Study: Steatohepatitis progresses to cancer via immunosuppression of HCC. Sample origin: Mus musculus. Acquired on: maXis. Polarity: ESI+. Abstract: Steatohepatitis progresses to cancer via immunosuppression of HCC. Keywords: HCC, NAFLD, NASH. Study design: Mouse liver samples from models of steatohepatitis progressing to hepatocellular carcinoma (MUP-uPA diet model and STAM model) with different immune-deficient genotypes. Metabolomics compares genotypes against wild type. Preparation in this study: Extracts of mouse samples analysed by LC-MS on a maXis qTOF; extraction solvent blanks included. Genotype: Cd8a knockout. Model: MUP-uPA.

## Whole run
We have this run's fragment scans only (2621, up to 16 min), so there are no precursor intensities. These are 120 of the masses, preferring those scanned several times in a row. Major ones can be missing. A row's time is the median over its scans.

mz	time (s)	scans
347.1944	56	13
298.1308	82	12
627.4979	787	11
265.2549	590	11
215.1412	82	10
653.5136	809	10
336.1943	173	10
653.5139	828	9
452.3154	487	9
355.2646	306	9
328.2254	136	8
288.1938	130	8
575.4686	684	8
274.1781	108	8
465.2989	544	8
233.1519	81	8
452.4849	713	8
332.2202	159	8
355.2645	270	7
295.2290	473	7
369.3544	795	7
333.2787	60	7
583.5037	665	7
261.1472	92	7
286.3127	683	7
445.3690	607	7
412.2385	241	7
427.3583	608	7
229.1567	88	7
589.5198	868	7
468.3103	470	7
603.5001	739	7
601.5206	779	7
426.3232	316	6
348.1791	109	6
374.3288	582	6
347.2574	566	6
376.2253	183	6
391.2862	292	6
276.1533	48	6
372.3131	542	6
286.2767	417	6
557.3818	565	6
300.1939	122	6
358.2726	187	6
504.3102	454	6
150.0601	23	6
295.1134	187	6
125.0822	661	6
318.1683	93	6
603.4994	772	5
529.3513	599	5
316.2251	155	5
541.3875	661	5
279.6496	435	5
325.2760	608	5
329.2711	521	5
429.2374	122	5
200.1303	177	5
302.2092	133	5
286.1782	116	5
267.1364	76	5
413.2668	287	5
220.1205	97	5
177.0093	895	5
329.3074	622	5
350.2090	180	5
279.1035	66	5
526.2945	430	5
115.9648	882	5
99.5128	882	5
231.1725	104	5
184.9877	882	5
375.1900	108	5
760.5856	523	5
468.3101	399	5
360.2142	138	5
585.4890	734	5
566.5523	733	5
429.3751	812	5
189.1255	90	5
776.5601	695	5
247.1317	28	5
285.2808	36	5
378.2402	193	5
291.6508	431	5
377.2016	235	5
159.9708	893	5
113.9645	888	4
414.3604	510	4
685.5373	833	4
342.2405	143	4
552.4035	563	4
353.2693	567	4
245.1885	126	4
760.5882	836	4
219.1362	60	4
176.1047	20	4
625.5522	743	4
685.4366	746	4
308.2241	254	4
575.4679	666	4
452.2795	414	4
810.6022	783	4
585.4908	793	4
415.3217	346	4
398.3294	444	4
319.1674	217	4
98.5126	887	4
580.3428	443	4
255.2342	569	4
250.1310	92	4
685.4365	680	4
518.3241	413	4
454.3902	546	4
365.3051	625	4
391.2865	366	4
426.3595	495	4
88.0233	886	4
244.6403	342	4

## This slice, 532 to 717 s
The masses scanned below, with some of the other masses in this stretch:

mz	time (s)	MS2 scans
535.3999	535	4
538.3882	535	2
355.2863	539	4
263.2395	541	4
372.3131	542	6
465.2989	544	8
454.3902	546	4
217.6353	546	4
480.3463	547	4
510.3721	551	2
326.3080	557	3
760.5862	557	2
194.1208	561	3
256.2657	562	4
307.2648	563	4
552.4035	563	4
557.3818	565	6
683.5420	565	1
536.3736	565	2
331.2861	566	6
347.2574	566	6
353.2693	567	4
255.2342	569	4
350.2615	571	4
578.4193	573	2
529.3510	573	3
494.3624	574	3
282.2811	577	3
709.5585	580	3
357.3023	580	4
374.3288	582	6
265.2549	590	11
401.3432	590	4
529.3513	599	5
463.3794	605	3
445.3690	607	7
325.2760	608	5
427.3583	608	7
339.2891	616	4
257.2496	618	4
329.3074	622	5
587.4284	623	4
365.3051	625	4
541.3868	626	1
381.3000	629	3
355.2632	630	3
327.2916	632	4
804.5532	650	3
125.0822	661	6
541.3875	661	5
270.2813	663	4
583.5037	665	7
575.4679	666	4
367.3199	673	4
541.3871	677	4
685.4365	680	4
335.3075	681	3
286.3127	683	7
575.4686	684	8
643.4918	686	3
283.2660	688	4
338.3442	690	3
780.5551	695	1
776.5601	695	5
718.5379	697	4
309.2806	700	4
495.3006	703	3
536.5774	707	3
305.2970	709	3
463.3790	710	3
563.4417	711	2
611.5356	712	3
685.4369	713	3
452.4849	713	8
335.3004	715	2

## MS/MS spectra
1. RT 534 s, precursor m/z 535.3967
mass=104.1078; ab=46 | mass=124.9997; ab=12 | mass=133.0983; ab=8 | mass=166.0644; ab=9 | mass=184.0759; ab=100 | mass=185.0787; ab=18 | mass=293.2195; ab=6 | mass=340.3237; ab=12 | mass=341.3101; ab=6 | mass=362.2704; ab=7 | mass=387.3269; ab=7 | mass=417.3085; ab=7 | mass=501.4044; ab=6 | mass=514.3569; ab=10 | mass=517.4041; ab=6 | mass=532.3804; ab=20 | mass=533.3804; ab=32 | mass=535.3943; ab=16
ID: Fragments with one fitting formula: 104.1078 C5H14NO+. Commonly read as 104.1078 (choline), though other structures fit.

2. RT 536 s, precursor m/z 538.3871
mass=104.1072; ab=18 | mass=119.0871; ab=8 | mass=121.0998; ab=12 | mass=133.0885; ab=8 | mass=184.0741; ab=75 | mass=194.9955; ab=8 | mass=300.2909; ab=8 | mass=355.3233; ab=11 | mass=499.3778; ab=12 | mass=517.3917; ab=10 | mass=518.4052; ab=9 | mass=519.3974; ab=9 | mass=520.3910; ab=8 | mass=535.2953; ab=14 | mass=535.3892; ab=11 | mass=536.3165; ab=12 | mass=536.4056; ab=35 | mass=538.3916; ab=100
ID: Fragments are those of a lysophosphatidylcholine. Mass fits LPC 19:0, C27H56NO7P, as [M+H]+.
Peak formulas, by exact mass: 538.3916: C27H57NO7P+ (precursor); 499.3778: C25H56O7P+; 355.3233: C22H43O3+; 300.2909: C18H38NO2+; 184.0741: C5H15NO4P+; 119.0871: C9H11+; 104.1072: C5H14NO+

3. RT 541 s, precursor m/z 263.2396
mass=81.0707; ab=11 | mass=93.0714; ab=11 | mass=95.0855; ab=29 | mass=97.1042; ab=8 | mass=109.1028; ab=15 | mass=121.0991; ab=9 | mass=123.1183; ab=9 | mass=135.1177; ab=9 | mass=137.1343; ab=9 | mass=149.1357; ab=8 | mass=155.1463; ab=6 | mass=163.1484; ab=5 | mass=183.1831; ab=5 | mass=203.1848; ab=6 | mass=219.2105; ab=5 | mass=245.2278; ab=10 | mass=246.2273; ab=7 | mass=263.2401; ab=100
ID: Composition C18H31O+; not identified further. Possibly formed in the source. Estimated probability 0.97.
Peak formulas, by exact mass: 263.2401: C18H31O+ (precursor); 245.2278: C18H29+; 219.2105: C16H27+; 163.1484: C12H19+; 137.1343: C10H17+; 135.1177: C10H15+; 123.1183: C9H15+; 109.1028: C8H13+; 95.0855: C7H11+; 93.0714: C7H9+; 81.0707: C6H9+

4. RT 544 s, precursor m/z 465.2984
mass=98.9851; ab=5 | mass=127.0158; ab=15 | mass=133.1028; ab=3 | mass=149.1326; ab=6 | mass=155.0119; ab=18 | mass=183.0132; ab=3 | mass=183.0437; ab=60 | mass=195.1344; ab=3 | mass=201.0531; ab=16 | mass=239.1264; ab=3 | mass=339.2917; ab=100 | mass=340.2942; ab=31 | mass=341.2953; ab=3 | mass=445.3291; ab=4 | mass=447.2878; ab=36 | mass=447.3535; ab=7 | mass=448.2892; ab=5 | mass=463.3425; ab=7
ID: Ion C23H46O7P+, likely [M+H]+ of C23H45O7P; structure open. Estimated probability 0.96. Likely class: Glycerophospholipids.
Ranked candidates for C23H45O7P [M+H]+: 0.50 CCCCCCCCC=CCCCCCCCC(=O)OCC(O)COP(=O)(O)OCC; 0.18 CCCCCCCCC=CCCCCCCCC(=O)OCC(O)COP(=O)(OC)OC; 0.32 something else
Peak formulas, by exact mass: 447.2878: C23H44O6P+; 339.2917: C21H39O3+; 201.0531: C5H14O6P+; 149.1326: C11H17+; 127.0158: C2H8O4P+; 98.9851: H4O4P+

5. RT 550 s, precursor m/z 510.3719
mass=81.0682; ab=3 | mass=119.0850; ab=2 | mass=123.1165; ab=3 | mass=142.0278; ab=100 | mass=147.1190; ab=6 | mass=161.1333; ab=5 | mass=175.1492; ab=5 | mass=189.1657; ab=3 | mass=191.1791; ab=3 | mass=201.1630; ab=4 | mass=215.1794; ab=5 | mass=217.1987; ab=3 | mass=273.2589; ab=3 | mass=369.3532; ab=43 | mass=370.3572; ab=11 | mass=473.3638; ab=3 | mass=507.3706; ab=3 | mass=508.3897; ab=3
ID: C29H52NO4P, [M+H]+: CC(C)CCCC(C)C1CCC2C3CC=C4CC(OP(=O)(O)OCCN)CCC4(C)C3CCC12C or an isomer (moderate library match).
Peak formulas, by exact mass: 369.3532: C27H45+; 273.2589: C20H33+; 215.1794: C16H23+; 201.1630: C15H21+; 189.1657: C14H21+; 175.1492: C13H19+; 161.1333: C12H17+; 123.1165: C9H15+; 119.0850: C9H11+

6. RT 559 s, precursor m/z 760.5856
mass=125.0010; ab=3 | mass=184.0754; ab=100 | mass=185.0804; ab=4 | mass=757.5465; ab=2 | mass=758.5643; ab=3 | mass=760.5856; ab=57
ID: Fragments are those of a phosphatidylcholine. Mass fits PC 34:1, C42H82NO8P, as [M+H]+. Only the total of carbons and double bonds is known.

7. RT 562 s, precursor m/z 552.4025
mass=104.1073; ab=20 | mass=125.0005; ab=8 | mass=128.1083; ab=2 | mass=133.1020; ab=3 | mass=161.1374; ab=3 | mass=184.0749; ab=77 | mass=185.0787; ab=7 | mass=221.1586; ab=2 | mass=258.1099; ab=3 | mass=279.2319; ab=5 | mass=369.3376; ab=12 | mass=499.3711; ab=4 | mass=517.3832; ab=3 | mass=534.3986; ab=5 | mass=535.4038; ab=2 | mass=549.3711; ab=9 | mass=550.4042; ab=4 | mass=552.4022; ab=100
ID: Lipid: LPC 20:0 (C28H58NO7P, [M+H]+). The spectrum gives chain length, not branching or attachment site.
Peak formulas, by exact mass: 552.4022: C28H59NO7P+ (precursor); 369.3376: C23H45O3+; 279.2319: C18H31O2+; 258.1099: C8H21NO6P+; 125.0005: C2H6O4P+; 104.1073: C5H14NO+

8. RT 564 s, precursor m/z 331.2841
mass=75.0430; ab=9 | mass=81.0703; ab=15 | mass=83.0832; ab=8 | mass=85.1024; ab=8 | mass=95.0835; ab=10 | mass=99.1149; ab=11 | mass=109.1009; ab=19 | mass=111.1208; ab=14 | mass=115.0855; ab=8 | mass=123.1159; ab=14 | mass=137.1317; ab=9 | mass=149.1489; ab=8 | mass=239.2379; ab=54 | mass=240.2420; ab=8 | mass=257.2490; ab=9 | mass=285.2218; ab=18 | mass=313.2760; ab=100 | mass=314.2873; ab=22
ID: Composition C19H39O4+; not identified further. Estimated probability 0.98.
Peak formulas, by exact mass: 313.2760: C19H37O3+; 257.2490: C16H33O2+; 239.2379: C16H31O+; 137.1317: C10H17+; 123.1159: C9H15+; 109.1009: C8H13+; 85.1024: C6H13+; 81.0703: C6H9+; 75.0430: C3H7O2+

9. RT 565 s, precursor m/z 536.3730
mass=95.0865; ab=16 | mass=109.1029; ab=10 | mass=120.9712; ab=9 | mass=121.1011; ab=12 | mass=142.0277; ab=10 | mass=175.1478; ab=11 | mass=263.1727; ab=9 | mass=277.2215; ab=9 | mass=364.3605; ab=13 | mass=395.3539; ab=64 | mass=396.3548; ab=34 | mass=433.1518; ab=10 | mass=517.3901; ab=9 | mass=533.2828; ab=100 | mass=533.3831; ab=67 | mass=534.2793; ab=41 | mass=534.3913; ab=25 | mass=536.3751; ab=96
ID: Level 3: LPE 22:1 | C27H54NO7P | [M+H]+. Double-bond position and branching are not determined.
Peak formulas, by exact mass: 536.3751: C27H55NO7P+ (precursor); 395.3539: C25H47O3+; 364.3605: C24H46NO+; 175.1478: C13H19+; 121.1011: C9H13+; 109.1029: C8H13+; 95.0865: C7H11+

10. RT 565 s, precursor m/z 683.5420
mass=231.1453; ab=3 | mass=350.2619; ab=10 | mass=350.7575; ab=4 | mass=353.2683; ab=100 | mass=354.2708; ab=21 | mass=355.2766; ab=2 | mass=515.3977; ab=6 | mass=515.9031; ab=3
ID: Composition C38H76NaO8+; not identified further. Estimated probability 0.99.

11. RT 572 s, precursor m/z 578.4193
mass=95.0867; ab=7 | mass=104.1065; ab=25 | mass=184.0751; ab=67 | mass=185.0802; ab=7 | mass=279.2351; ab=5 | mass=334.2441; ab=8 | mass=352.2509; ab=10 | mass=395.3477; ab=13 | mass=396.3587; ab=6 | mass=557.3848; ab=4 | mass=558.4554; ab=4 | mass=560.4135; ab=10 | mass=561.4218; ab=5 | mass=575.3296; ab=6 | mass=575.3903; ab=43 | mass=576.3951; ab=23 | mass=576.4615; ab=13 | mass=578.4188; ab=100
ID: LPC 22:1, C30H60NO7P, [M+H]+; lysophosphatidylcholine by its class-specific fragments. The chain is known only by its carbons and double bonds.
Peak formulas, by exact mass: 578.4188: C30H61NO7P+ (precursor); 560.4135: C30H59NO6P+; 279.2351: C18H31O2+; 104.1065: C5H14NO+; 95.0867: C7H11+

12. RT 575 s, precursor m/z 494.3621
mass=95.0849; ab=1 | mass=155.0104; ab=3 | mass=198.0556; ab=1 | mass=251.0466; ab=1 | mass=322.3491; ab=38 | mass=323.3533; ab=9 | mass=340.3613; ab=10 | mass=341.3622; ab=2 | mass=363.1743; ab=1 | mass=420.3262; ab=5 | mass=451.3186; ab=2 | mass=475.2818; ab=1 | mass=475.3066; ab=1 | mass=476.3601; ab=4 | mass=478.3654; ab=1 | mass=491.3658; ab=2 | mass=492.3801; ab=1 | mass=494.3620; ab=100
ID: C25H52NO6P, [M+H]+: LPE O-20:1 or an isomer (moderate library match). Belongs to ether lysophosphatidylethanolamine.
Peak formulas, by exact mass: 494.3620: C25H53NO6P+ (precursor); 420.3262: C22H47NO4P+; 340.3613: C22H46NO+; 322.3491: C22H44N+; 155.0104: C3H8O5P+

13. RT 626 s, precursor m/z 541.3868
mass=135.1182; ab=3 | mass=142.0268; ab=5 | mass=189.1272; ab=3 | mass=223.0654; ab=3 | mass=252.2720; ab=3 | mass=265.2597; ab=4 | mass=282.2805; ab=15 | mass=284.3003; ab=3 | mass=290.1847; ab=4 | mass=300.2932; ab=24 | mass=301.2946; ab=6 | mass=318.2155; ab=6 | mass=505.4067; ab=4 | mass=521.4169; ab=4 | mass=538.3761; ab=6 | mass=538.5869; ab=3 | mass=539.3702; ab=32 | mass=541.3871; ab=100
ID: Candidate ion formulas, none certain: C29H53N2O7+ 0.78. The first would be C29H52N2O7 as [M+H]+. If C29H53N2O7+: assigned product ions: 300.2932 C18H38NO2+, 282.2805 C18H36NO+, 189.1272 C13H17O+, 135.1182 C10H15+.

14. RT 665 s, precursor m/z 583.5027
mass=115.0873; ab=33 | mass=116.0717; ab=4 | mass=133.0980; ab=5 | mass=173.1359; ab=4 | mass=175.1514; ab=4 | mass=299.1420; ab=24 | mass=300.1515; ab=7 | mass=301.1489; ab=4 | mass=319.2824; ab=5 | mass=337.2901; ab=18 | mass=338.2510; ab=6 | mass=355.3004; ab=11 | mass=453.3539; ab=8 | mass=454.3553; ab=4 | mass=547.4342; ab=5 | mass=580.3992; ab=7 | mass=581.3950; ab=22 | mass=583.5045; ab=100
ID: Tentative composition C34H67N2O5+. A better scan would help confirm this.

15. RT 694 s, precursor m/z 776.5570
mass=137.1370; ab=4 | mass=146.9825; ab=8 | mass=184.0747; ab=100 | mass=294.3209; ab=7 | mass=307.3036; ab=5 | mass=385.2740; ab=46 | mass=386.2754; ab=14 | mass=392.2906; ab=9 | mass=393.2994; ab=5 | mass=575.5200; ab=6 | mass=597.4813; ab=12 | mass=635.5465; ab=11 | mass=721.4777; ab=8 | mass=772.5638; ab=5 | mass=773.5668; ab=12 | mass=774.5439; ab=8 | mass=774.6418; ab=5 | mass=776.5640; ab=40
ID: Composition C45H79NO7P+; not identified further. Estimated probability 1.00. Likely class: Glycerophospholipids.
Peak formulas, by exact mass: 776.5640: C45H79NO7P+ (precursor); 635.5465: C43H71O3+; 393.2994: C24H41O4+; 392.2906: C20H43NO4P+

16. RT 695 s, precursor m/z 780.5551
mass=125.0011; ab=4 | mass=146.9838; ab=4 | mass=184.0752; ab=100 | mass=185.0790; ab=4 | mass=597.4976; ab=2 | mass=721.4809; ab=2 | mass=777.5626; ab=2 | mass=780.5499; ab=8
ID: Ion C44H79NO8P+, likely [M+H]+ of C44H78NO8P; structure open. Estimated probability 0.98. Likely class: Glycerophospholipids.
Peak formulas, by exact mass: 780.5499: C44H79NO8P+ (precursor); 146.9838: C4H4O4P+

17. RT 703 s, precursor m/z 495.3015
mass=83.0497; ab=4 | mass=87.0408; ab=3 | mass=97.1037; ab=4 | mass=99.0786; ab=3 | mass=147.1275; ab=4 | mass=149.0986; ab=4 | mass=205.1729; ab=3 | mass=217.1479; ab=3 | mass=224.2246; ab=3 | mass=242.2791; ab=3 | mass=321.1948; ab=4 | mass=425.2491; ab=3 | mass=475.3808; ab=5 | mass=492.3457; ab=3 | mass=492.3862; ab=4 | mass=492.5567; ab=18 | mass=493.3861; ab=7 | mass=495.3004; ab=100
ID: Composition C29H45NaO3P+; not identified further. This ion alone may not settle the call.

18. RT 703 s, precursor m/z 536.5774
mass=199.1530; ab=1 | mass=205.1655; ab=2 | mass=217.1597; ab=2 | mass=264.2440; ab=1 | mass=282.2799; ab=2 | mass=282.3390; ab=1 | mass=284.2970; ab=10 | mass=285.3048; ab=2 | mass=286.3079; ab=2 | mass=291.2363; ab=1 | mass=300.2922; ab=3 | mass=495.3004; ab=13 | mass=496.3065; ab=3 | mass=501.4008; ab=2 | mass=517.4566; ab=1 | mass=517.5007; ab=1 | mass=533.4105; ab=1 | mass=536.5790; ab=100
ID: No annotation.

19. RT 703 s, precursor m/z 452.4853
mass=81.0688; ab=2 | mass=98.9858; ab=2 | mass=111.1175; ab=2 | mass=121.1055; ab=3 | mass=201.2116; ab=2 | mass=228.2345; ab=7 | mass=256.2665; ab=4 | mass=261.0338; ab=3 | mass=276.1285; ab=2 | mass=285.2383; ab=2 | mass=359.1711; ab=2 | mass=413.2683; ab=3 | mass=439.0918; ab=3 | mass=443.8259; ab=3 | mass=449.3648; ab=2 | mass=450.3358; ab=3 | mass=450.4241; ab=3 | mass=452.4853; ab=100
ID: Fragments with one fitting formula: 111.1175 C8H15+.

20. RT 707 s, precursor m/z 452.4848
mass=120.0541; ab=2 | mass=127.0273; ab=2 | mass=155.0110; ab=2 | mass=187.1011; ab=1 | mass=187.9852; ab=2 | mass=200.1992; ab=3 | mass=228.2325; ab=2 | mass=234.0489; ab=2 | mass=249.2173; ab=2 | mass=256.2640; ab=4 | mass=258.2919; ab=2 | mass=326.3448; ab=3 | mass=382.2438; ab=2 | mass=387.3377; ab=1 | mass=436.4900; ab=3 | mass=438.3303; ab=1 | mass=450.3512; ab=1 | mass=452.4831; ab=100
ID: Tentative composition C30H62NO+.

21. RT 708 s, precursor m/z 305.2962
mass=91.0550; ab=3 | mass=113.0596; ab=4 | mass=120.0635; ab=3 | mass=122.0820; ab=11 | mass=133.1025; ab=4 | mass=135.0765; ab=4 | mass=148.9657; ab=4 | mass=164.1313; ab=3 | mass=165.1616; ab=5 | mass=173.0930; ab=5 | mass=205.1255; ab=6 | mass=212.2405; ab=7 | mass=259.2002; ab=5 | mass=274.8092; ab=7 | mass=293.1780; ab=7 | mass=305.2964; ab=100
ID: Tentative composition C20H37N2+. A better scan would help confirm this.

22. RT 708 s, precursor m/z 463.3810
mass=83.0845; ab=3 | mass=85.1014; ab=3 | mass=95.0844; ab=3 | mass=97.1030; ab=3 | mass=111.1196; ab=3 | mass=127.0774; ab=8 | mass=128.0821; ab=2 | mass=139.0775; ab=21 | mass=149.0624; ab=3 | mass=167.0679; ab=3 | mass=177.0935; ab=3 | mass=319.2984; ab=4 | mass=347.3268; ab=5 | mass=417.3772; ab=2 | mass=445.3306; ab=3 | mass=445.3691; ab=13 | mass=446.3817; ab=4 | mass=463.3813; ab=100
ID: Composition C29H51O4+; not identified further. A better scan would help confirm this.

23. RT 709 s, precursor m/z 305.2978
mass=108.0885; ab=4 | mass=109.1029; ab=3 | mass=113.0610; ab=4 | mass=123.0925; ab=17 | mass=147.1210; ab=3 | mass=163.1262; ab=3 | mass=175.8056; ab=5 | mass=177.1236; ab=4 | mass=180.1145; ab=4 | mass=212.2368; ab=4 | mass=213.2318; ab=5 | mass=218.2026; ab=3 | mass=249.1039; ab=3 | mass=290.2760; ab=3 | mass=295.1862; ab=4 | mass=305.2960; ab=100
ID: Tentative composition C20H37N2+. A better scan would help confirm this.

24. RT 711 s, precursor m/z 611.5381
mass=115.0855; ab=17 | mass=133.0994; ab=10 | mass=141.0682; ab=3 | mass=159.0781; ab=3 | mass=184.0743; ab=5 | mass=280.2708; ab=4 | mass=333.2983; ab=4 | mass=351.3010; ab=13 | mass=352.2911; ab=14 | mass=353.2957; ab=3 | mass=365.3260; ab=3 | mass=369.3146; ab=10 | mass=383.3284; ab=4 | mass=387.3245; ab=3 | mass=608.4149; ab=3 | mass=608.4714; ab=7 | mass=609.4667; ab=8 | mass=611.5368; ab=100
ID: Fragments with one fitting formula: 115.0855 C5H11N2O+. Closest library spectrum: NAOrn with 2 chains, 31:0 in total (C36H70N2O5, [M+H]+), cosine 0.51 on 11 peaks; too weak to name it.

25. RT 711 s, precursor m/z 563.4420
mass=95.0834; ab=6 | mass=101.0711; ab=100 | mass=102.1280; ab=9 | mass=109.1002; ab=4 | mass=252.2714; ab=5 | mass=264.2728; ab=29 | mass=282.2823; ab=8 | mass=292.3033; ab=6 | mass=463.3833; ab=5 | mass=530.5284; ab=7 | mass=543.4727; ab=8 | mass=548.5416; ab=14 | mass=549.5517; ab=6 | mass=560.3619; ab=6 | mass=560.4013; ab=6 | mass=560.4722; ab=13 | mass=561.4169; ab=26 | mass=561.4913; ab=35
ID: Fragments with one fitting formula: 102.1280 C6H16N+, 101.0711 C4H9N2O+.

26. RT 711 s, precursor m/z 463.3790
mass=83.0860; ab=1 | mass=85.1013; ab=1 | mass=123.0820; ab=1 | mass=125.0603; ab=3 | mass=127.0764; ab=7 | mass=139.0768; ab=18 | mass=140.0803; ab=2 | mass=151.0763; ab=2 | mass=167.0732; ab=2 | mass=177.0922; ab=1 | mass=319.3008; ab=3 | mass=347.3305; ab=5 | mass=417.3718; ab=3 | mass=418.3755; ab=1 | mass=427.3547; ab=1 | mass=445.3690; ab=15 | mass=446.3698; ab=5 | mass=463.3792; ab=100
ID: Ion C29H51O4+, likely [M+H]+ of C29H50O4; structure open. Estimated probability 0.86.
Ranked candidates for C29H50O4 [M+H]+: 0.15 Alpha-Tocospiro A, CC(=O)C1(O)C(C)=C(C)C(=O)C12CCC(C)(CCCC(C)CCCC(C)CCCC(C)C)O2; 0.09 CC(=O)C12OC(C)(CCCC(C)CCCC(C)CCCC(C)C)CCC1(O)C(=O)C(C)=C2C; 0.05 CC1=C(CCC(C)(O)CCCC(C)CCCC(C)CCCC(C)C)C(=O)C2(C)OC2(C)C1=O; 0.04 CC1=C(C)C(=O)C2(C)OC(C)(CCCC(C)CCCC(C)CCCC(C)C)CCC2(O)C1=O; 0.04 CC1=C(C)C(=O)C2(CCC(C)(O)CCCC(C)CCCC(C)CCCC(C)C)OC2(C)C1=O; 0.63 something else
Peak formulas, by exact mass: 463.3792: C29H51O4+ (precursor); 445.3690: C29H49O3+; 427.3547: C29H47O2+; 417.3718: C28H49O2+; 347.3305: C24H43O+; 319.3008: C22H39O+; 177.0922: C11H13O2+; 151.0763: C9H11O2+; 139.0768: C8H11O2+; 127.0764: C7H11O2+; 125.0603: C7H9O2+; 123.0820: C8H11O+; 85.1013: C6H13+; 83.0860: C6H11+

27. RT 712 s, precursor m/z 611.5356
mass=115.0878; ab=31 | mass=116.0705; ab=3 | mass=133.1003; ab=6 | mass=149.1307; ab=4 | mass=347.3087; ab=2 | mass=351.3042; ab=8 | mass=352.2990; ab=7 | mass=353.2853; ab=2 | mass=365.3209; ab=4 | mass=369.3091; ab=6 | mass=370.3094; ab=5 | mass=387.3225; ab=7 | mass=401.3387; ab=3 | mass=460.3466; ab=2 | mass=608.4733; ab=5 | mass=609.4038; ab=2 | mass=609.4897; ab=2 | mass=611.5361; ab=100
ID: Tentatively NAOrn 15:0/16:0, CCCCCCCCCCCCCCC(=O)OC(CCCCCCCC)CCCCCCC(=O)NC(CCCN)C(=O)O or a related isomer (C36H70N2O5, [M+H]+). Estimated probability 0.58. Likely class: Carboxylic acids and derivatives.
Ranked candidates for C36H70N2O5 [M+H]+: 0.07 NAOrn 15:0/16:0, CCCCCCCCCCCCCCC(=O)OC(CCCCCCCC)CCCCCCC(=O)NC(CCCN)C(=O)O; 0.06 CCCCCCCCCCCCCC(=O)OC(CCCCCCCC)CCCCCCCC(=O)NC(CCCN)C(=O)O; 0.04 5-amino-2-(7-icosanoyloxyundecanoylamino)pentanoic acid, CCCCCCCCCCCCCCCCCCCC(=O)OC(CCCC)CCCCCC(=O)NC(CCCN)C(=O)O; 0.03 5-amino-2-(9-tridecanoyloxyoctadecanoylamino)pentanoic acid, CCCCCCCCCCCCC(=O)OC(CCCCCCCCC)CCCCCCCC(=O)NC(CCCN)C(=O)O; 0.80 something else
Peak formulas, by exact mass: 611.5361: C36H71N2O5+ (precursor); 401.3387: C22H45N2O4+; 387.3225: C21H43N2O4+; 369.3091: C21H41N2O3+; 351.3042: C21H39N2O2+; 133.1003: C10H13+; 116.0705: C5H10NO2+; 115.0878: C5H11N2O+

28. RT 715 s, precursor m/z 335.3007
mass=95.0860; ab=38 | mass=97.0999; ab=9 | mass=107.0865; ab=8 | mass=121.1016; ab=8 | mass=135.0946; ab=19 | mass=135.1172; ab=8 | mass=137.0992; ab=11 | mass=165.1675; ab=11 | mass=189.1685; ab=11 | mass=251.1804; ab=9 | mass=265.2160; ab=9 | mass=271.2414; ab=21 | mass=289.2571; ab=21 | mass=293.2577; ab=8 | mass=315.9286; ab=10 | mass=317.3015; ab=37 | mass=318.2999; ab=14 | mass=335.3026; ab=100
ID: Neutral losses: C2H6O to 289.2571. Fragments with one fitting formula: 135.1172 C10H15+, 121.1016 C9H13+, 107.0865 C8H11+, 95.0860 C7H11+.

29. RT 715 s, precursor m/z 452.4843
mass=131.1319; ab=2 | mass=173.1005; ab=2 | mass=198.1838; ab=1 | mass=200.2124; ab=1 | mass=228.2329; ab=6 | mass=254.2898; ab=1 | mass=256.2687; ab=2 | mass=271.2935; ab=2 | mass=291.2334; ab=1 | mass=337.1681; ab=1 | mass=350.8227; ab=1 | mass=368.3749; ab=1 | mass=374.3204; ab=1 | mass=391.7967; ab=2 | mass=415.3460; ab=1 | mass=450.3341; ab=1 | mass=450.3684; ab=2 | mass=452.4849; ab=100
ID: Tentative composition C30H62NO+.

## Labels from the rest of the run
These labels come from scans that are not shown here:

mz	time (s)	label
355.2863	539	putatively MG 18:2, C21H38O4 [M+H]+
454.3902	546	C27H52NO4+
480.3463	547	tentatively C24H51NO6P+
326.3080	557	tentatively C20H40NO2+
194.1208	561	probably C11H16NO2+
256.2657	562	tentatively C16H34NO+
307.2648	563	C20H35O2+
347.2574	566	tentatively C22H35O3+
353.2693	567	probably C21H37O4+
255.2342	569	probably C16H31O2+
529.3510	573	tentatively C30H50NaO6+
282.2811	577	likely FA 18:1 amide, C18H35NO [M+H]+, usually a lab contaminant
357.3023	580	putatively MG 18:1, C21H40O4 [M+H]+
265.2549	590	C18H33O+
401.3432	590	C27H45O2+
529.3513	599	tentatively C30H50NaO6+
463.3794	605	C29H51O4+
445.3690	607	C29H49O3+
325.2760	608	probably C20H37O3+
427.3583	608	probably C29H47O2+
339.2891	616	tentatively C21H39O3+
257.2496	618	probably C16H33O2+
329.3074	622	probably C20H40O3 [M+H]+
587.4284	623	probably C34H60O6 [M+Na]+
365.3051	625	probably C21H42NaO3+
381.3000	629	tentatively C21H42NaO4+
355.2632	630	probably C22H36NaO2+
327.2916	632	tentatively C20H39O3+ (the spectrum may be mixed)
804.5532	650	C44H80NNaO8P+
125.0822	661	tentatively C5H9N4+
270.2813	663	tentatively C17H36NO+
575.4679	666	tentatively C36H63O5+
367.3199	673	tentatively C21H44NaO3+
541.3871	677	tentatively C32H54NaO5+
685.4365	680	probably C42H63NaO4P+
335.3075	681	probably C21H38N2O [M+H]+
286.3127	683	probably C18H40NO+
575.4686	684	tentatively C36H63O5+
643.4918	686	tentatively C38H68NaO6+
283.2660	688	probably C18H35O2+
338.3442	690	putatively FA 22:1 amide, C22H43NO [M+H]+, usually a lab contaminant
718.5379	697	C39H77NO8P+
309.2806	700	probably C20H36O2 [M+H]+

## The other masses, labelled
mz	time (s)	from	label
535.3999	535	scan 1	not assigned
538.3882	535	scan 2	LPC 19:0, C27H56NO7P [M+H]+
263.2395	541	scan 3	C18H31O+
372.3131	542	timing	probably [M+NH4]+ of the molecule that gives 355.2863 (putatively MG 18:2)
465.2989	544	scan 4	probably C23H45O7P [M+H]+
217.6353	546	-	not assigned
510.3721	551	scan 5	tentatively CC(C)CCCC(C)C1CCC2C3CC=C4CC(OP(=O)(O)OCCN)CCC4(C)C3CCC12C or an isomer, C29H52NO4P [M+H]+
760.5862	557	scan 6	PC 34:1, C42H82NO8P [M+H]+
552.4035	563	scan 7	LPC 20:0, C28H58NO7P [M+H]+
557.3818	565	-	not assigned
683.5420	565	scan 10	C38H76NaO8+
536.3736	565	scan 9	LPE 22:1, C27H54NO7P [M+H]+
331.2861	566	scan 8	C19H39O4+
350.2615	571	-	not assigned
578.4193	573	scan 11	LPC 22:1, C30H60NO7P [M+H]+
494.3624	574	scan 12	tentatively LPE O-20:1 or an isomer, C25H52NO6P [M+H]+
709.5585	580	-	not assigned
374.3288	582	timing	probably [M+NH4]+ of the molecule that gives 357.3023 (putatively MG 18:1)
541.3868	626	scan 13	not assigned
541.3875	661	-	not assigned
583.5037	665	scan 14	tentatively C34H67N2O5+
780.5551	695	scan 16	probably C44H78NO8P [M+H]+
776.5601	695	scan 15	C45H79NO7P+
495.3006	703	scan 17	probably C29H45NaO3P+
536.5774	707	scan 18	not assigned
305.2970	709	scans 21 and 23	tentatively C20H37N2+
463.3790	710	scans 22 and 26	probably C29H50O4 [M+H]+
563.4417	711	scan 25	not assigned
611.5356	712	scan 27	tentatively NAOrn 15:0/16:0 or an isomer, C36H70N2O5 [M+H]+
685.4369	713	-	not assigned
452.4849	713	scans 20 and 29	tentatively C30H62NO+
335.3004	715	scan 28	not assigned

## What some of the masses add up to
- At 539 s, 2 masses probably come from one molecule, putatively MG 18:2 (C21H38O4): 355.2863 [M+H]+ and 372.3131 [M+NH4]+.
- At 580 s, 2 masses probably come from one molecule, putatively MG 18:1 (C21H40O4): 357.3023 [M+H]+ and 374.3288 [M+NH4]+.